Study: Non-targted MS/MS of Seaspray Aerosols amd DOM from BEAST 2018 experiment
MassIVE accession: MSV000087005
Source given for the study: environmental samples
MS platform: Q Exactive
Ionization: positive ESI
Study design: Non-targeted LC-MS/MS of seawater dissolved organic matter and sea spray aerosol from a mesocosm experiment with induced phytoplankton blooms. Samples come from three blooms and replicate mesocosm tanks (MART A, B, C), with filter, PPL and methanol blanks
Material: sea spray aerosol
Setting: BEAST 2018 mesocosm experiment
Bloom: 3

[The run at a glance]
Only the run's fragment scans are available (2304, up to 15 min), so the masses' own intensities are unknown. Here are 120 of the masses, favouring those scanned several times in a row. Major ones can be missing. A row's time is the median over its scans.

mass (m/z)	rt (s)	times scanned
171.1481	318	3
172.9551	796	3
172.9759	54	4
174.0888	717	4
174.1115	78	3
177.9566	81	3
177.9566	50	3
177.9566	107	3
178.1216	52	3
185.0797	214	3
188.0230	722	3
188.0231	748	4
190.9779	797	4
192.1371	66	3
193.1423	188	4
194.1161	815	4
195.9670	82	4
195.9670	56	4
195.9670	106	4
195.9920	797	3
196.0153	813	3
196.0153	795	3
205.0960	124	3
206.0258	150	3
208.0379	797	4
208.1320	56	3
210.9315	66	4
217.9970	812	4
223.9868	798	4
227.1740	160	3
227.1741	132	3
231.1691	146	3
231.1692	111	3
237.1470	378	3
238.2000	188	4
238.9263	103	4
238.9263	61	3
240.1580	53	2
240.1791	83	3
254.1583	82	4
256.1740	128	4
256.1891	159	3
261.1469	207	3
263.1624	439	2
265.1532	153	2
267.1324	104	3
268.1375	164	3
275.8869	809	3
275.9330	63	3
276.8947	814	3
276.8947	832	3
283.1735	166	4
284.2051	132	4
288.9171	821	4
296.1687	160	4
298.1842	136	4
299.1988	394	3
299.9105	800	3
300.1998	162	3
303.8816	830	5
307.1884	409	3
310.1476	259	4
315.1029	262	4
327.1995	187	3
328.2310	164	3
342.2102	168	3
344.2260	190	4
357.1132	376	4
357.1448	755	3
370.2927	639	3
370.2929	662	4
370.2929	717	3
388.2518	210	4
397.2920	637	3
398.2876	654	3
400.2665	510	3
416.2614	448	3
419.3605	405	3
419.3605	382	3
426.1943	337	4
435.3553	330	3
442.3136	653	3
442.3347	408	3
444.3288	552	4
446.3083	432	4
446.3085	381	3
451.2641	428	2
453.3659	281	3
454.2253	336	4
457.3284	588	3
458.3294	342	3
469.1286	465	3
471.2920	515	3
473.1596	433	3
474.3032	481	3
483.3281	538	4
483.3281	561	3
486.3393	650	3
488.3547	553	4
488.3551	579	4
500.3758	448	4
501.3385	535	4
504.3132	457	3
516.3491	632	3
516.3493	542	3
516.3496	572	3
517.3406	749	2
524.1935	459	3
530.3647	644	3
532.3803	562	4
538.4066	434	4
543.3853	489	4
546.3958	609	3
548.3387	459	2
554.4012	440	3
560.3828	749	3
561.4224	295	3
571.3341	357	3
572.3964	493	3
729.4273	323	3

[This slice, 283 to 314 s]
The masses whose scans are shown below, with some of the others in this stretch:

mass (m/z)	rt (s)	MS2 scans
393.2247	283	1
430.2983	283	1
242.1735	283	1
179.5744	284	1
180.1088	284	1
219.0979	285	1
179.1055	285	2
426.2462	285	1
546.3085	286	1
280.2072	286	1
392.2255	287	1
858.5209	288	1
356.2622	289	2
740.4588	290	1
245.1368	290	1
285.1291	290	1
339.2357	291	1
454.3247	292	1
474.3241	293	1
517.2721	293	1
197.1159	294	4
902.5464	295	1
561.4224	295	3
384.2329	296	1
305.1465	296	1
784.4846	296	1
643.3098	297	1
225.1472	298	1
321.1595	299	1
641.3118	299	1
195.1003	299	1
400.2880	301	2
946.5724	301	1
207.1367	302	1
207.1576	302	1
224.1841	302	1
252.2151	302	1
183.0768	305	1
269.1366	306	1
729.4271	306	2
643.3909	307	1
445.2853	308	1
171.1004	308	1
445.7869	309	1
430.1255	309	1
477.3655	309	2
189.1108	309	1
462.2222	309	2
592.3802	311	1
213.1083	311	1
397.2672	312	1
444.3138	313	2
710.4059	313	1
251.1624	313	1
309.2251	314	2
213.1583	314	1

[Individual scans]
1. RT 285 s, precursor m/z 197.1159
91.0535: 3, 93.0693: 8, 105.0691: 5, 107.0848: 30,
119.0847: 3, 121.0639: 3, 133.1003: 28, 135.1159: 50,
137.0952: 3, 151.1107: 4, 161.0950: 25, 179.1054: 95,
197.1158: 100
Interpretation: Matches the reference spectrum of Loliolide. Formula C11H16O3, ion [M+H]+, structure CC1(C)CC(O)CC2(C)OC(=O)C=C12.

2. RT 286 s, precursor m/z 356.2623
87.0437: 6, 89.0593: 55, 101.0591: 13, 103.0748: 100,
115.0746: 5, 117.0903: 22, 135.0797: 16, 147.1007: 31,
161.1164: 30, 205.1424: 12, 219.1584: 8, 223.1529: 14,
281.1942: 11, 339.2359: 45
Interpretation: Ion C16H38NO7+, likely [M+NH4]+ of C16H34O7; structure open. Estimated probability 0.97.
Structure candidates for C16H34O7 [M+NH4]+, most likely first: OCCCOCCCOCCCOCCCOCCOCCO (in silico) 7%; CC(O)COC(C)COC(C)COC(C)COCCOCCO 4%; none of these 89%

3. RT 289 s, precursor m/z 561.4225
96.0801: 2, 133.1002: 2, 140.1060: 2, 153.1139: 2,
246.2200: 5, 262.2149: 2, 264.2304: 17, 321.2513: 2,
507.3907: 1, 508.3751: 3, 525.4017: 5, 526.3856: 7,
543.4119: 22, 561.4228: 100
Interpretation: The ion is C33H57N2O5+. Estimated probability 1.00.

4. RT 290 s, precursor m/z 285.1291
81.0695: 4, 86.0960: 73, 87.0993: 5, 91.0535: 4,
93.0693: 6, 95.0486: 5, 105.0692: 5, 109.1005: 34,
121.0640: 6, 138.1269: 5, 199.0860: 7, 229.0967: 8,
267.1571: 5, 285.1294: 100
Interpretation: Low-mass fragments fit 121.0640 C8H9O+, 109.1005 C8H13+, 105.0692 C8H9+, 95.0486 C6H7O+, 93.0693 C7H9+. Formula: undetermined. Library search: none.

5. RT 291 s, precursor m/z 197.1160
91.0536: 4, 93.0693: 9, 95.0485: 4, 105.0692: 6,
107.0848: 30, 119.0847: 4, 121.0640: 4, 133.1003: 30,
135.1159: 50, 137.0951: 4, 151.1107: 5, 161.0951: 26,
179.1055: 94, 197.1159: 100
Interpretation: Loliolide, C11H16O3, [M+H]+, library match (level 2). SMILES CC1(C)CC(O)CC2(C)OC(=O)C=C12

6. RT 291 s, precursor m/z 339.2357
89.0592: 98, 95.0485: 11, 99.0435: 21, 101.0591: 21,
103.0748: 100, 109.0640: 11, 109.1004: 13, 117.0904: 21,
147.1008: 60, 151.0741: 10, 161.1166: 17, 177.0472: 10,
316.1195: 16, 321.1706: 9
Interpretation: Comes out with scan 2, and together they fit one molecule, C16H34O7, as [M+NH4]+ there and [M+H]+ here. That would make the ion C16H35O7+.

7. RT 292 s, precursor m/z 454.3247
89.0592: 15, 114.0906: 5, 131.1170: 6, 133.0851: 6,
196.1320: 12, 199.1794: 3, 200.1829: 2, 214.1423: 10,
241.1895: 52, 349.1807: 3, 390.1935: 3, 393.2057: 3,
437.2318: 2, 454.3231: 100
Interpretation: Low-mass fragments fit 133.0851 C6H13O3+, 131.1170 C6H15N2O+, 114.0906 C6H12NO+, 89.0592 C4H9O2+. Tentative formulas, best first: C24H44N3O5+, score 0.55. If right, neutral C24H43N3O5, [M+H]+. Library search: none.

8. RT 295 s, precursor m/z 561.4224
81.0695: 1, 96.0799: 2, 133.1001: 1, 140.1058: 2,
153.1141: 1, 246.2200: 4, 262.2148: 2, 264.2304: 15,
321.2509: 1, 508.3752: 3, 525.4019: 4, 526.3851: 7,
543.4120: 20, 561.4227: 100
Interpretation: The ion is C33H57N2O5+. Estimated probability 1.00.

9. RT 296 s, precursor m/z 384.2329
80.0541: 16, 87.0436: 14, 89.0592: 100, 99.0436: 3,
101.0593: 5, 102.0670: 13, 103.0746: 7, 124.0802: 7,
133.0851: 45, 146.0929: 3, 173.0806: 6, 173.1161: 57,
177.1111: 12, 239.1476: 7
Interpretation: Low-mass fragments fit 173.1161 C9H17O3+, 133.0851 C6H13O3+, 103.0746 C5H11O2+, 89.0592 C4H9O2+, 87.0436 C4H7O2+. Tentative formulas, best first: C18H35NNaO6+, score 0.10. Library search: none.

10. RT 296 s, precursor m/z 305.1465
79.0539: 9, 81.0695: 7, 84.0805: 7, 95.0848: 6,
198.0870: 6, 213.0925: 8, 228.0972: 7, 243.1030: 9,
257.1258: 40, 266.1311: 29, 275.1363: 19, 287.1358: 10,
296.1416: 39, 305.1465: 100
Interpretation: Losses from the precursor: H2O to 287.1358, CH2O to 275.1363. Low-mass fragments fit 95.0848 C7H11+, 84.0805 C5H10N+, 81.0695 C6H9+, 79.0539 C6H7+. Formula: undetermined. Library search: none.

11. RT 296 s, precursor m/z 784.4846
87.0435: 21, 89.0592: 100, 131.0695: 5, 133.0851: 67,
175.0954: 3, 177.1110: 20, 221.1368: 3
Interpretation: Likely HO-PEG17-OH, OCCOCCOCCOCCOCCOCCOCCOCCOCCOCCOCCOCCOCCOCCOCCOCCOCCO (C34H70O18, [M+NH4]+). Estimated probability 0.87. Class: Organooxygen compounds.
Structure candidates for C34H70O18 [M+NH4]+, most likely first: HO-PEG17-OH, OCCOCCOCCOCCOCCOCCOCCOCCOCCOCCOCCOCCOCCOCCOCCOCCOCCO 87%; none of these 13%

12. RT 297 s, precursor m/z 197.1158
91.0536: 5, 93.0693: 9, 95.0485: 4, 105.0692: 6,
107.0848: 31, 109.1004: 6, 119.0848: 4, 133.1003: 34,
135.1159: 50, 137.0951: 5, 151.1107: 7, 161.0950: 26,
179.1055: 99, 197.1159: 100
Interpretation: Loliolide, C11H16O3, [M+H]+, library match (level 2). SMILES CC1(C)CC(O)CC2(C)OC(=O)C=C12

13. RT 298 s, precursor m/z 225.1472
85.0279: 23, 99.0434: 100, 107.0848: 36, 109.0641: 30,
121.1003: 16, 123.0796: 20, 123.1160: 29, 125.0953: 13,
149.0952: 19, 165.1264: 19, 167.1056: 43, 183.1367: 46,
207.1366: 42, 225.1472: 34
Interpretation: The ion is C13H21O3+. Estimated probability 1.00.

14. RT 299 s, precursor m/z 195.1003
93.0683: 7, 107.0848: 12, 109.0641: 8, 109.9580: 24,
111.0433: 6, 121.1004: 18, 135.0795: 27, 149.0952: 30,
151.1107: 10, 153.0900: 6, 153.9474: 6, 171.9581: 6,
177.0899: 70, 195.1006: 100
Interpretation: Ion C11H15O3+, likely [M+H]+ of C11H14O3; structure open. Estimated probability 0.92.
Structure candidates for C11H14O3 [M+H]+, most likely first: Dehydrololiolide, (R)-, CC1(C)CC(=O)CC2(C)OC(=O)C=C12 27%; none of these 73%

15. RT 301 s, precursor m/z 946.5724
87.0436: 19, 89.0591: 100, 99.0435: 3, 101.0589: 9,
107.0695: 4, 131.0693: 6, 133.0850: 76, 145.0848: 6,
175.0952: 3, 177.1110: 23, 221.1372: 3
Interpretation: Ion C41H88NO22+, likely [M+NH4]+ of C41H84O22; structure open. Estimated probability 0.74.

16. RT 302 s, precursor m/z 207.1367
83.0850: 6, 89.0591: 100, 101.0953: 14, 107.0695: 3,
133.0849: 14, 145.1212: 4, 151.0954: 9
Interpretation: The ion is C13H19O2+. Estimated probability 1.00.

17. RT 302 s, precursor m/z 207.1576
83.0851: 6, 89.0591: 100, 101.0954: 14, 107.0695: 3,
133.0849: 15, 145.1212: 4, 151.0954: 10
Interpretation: The ion is C10H23O4+. Estimated probability 1.00.

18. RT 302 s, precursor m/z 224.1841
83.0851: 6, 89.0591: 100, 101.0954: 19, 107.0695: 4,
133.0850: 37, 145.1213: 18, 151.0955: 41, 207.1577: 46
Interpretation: Best structure, with high confidence: Triethylene glycol monobutyl ether, CCCCOCCOCCOCCO (C10H22O4, [M+NH4]+). Estimated probability 0.96. Class: Organooxygen compounds.
Structure candidates for C10H22O4 [M+NH4]+, most likely first: Triethylene glycol monobutyl ether, CCCCOCCOCCOCCO 96%; none of these 4%

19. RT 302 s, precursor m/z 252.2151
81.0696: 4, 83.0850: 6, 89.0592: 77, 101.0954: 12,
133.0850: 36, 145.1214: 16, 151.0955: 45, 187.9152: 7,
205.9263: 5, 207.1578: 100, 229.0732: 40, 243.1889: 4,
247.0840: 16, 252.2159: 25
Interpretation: Losses from the precursor: C2H7N to 207.1578. Low-mass fragments fit 151.0955 C6H15O4+. Formula: undetermined. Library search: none.

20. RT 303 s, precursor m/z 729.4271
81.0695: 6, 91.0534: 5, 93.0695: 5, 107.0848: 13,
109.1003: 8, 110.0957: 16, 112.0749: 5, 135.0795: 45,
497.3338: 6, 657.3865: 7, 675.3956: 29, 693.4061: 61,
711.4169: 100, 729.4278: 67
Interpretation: Losses from the precursor: H2O to 711.4169, 2 H2O to 693.4061, 3 H2O to 675.3956. Ion C40H61N2O10+, likely [M+H]+ of C40H60N2O10; structure open. Estimated probability 0.76.

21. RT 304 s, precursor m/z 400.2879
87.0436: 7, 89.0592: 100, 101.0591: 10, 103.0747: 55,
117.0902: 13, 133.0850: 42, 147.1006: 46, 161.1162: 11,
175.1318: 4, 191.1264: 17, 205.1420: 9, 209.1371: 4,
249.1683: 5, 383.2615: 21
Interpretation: Losses from the precursor: NH3 to 383.2615. Ion C18H42NO8+, likely [M+NH4]+ of C18H38O8; structure open. Estimated probability 0.85. Class: Organooxygen compounds.

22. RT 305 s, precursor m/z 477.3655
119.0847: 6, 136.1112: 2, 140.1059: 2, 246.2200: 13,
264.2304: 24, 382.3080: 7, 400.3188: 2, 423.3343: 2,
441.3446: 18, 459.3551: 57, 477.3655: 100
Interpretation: Ion C28H49N2O4+, likely [M+H]+ of C28H48N2O4; structure open. Estimated probability 0.76.

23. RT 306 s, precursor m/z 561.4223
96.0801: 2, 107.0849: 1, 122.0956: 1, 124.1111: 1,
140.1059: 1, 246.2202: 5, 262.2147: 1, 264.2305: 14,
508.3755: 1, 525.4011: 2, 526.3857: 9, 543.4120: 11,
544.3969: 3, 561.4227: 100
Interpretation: The ion is C33H57N2O5+. Estimated probability 1.00.

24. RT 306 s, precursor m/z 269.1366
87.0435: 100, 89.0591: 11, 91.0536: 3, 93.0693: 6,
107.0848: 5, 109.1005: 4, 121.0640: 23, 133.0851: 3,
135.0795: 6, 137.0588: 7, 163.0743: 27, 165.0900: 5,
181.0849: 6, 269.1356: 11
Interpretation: The ion is C14H21O5+. Estimated probability 0.98.

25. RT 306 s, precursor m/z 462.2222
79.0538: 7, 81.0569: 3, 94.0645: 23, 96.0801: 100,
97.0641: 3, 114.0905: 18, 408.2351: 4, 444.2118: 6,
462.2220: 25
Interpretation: Formula C21H36NO8P ([M+H]+), rings plus double bonds: 5. No structure assigned.

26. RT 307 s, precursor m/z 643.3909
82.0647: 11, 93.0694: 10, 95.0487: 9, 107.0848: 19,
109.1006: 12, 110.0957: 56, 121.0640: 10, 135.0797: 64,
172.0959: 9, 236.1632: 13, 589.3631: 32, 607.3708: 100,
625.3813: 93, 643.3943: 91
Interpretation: Ion C36H55N2O8+, likely [M+H]+ of C36H54N2O8; structure open. Estimated probability 0.83.

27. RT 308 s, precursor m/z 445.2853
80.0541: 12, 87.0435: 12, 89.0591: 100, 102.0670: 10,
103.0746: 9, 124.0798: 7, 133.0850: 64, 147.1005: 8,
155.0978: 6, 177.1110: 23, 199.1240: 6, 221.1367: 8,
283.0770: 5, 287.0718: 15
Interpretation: Low-mass fragments fit 147.1005 C7H15O3+, 133.0850 C6H13O3+, 103.0746 C5H11O2+, 89.0591 C4H9O2+, 87.0435 C4H7O2+. Formula: undetermined. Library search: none.

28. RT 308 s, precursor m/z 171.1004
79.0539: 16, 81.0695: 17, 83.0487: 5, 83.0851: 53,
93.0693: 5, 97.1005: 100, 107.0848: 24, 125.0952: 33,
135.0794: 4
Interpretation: The ion is C9H15O3+. Estimated probability 1.00.

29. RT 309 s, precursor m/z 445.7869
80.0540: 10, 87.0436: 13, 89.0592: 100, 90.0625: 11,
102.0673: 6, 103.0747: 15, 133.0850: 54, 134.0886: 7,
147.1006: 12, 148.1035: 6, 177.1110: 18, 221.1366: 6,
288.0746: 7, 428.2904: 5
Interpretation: Low-mass fragments fit 147.1006 C7H15O3+, 133.0850 C6H13O3+, 103.0747 C5H11O2+, 89.0592 C4H9O2+, 87.0436 C4H7O2+. Formula: undetermined. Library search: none.

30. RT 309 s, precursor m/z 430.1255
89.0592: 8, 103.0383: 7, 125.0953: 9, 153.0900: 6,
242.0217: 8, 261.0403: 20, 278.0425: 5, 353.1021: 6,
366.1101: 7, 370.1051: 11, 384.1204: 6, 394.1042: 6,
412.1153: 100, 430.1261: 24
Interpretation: Losses from the precursor: H2O to 412.1153, C2H4O2 to 370.1051. Low-mass fragments fit 125.0953 C8H13O+, 103.0383 C4H7O3+, 89.0592 C4H9O2+. Tentative formulas, best first: C17H24N3O8S+, score 0.74. If right, neutral C17H23N3O8S, [M+H]+. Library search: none.

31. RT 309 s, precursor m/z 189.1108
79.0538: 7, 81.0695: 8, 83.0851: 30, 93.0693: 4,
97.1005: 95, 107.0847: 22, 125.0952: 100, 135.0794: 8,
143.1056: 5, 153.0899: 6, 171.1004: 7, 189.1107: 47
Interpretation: Level 2: Azelaic acid | C9H16O4 | [M+H]+ | O=C(O)CCCCCCCC(=O)O In shorthand, FA 9:1;O2.

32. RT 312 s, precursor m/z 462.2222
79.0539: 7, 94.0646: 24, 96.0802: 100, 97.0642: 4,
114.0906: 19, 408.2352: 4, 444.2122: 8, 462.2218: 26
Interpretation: Low-mass fragments fit 114.0906 C6H12NO+, 96.0802 C6H10N+, 94.0646 C6H8N+, 79.0539 C6H7+. Tentative formulas, best first: C21H37NO8P+, score 0.81; C26H33NNaO5+, score 0.10. If right, neutral C21H36NO8P, [M+H]+. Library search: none.

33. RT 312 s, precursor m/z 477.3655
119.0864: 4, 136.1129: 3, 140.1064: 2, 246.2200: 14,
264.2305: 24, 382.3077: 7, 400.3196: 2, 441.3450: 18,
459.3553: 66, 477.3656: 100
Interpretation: Ion C28H49N2O4+, likely [M+H]+ of C28H48N2O4; structure open. Estimated probability 0.76.

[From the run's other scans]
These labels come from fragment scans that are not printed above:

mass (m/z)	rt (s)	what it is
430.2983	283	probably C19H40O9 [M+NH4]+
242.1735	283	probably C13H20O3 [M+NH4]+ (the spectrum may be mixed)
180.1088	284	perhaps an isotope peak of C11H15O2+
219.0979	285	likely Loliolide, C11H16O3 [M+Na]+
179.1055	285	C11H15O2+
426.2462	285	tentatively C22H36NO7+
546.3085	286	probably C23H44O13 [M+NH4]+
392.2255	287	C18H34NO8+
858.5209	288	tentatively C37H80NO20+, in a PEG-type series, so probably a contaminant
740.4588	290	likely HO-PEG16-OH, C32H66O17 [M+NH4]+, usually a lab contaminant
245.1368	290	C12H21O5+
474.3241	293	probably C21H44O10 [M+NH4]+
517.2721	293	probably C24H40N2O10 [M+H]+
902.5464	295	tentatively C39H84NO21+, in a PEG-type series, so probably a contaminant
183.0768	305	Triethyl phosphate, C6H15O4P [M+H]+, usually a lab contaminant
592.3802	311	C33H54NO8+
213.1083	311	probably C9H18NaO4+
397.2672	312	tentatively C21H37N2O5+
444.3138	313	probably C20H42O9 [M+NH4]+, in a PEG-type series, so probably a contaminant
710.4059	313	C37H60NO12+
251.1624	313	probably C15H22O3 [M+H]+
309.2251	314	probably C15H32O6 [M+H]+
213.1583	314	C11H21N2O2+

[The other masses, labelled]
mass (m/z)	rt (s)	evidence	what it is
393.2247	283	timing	probably [2M+H]+ of the molecule that gives 219.0979 (likely Loliolide)
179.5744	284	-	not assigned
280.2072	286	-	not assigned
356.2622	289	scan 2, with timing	probably [M+NH4]+ of the molecule that gives 339.2357 (C16H34O7)
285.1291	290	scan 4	not assigned
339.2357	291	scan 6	probably C16H34O7 [M+H]+
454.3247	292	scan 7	not assigned
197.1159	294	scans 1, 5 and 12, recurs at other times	putatively Loliolide, C11H16O3 [M+H]+ (perhaps background, or a peak's tail)
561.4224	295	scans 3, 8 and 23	C33H57N2O5+
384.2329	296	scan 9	not assigned
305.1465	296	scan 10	not assigned
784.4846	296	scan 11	likely HO-PEG17-OH, C34H70O18 [M+NH4]+, usually a lab contaminant
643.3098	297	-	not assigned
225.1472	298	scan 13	C13H21O3+
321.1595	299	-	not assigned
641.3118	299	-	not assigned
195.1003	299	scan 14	probably C11H14O3 [M+H]+
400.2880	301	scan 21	probably C18H38O8 [M+NH4]+, in a PEG-type series, so probably a contaminant
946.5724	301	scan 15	probably C41H84O22 [M+NH4]+, in a PEG-type series, so probably a contaminant
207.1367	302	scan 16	C13H19O2+
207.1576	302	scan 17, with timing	probably [M+H]+ of the molecule that gives 224.1841 (Triethylene glycol monobutyl ether), usually a lab contaminant
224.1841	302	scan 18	Triethylene glycol monobutyl ether, C10H22O4 [M+NH4]+, usually a lab contaminant
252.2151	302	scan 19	not assigned
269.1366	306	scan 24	C14H21O5+
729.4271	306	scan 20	probably C40H60N2O10 [M+H]+
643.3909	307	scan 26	probably C36H54N2O8 [M+H]+
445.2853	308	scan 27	not assigned
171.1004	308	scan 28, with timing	probably [M+H-H2O]+ of the molecule that gives 189.1108 (putatively Azelaic acid)
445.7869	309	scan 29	not assigned
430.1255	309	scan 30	not assigned
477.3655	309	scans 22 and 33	probably C28H48N2O4 [M+H]+
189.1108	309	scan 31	putatively Azelaic acid, C9H16O4 [M+H]+
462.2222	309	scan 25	probably C21H36NO8P [M+H]+

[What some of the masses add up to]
- At 285 s, 2 masses probably come from one molecule, likely Loliolide (C11H16O3): 219.0979 [M+Na]+ and 393.2247 [2M+H]+.
- At 291 s, 2 masses probably come from one molecule, C16H34O7: 339.2357 [M+H]+ and 356.2622 [M+NH4]+.
- At 302 s, 2 masses probably come from one molecule, Triethylene glycol monobutyl ether (C10H22O4), usually a lab contaminant: 224.1841 [M+NH4]+ and 207.1576 [M+H]+.
- At 309 s, 2 masses probably come from one molecule, putatively Azelaic acid (C9H16O4): 189.1108 [M+H]+ and 171.1004 [M+H-H2O]+.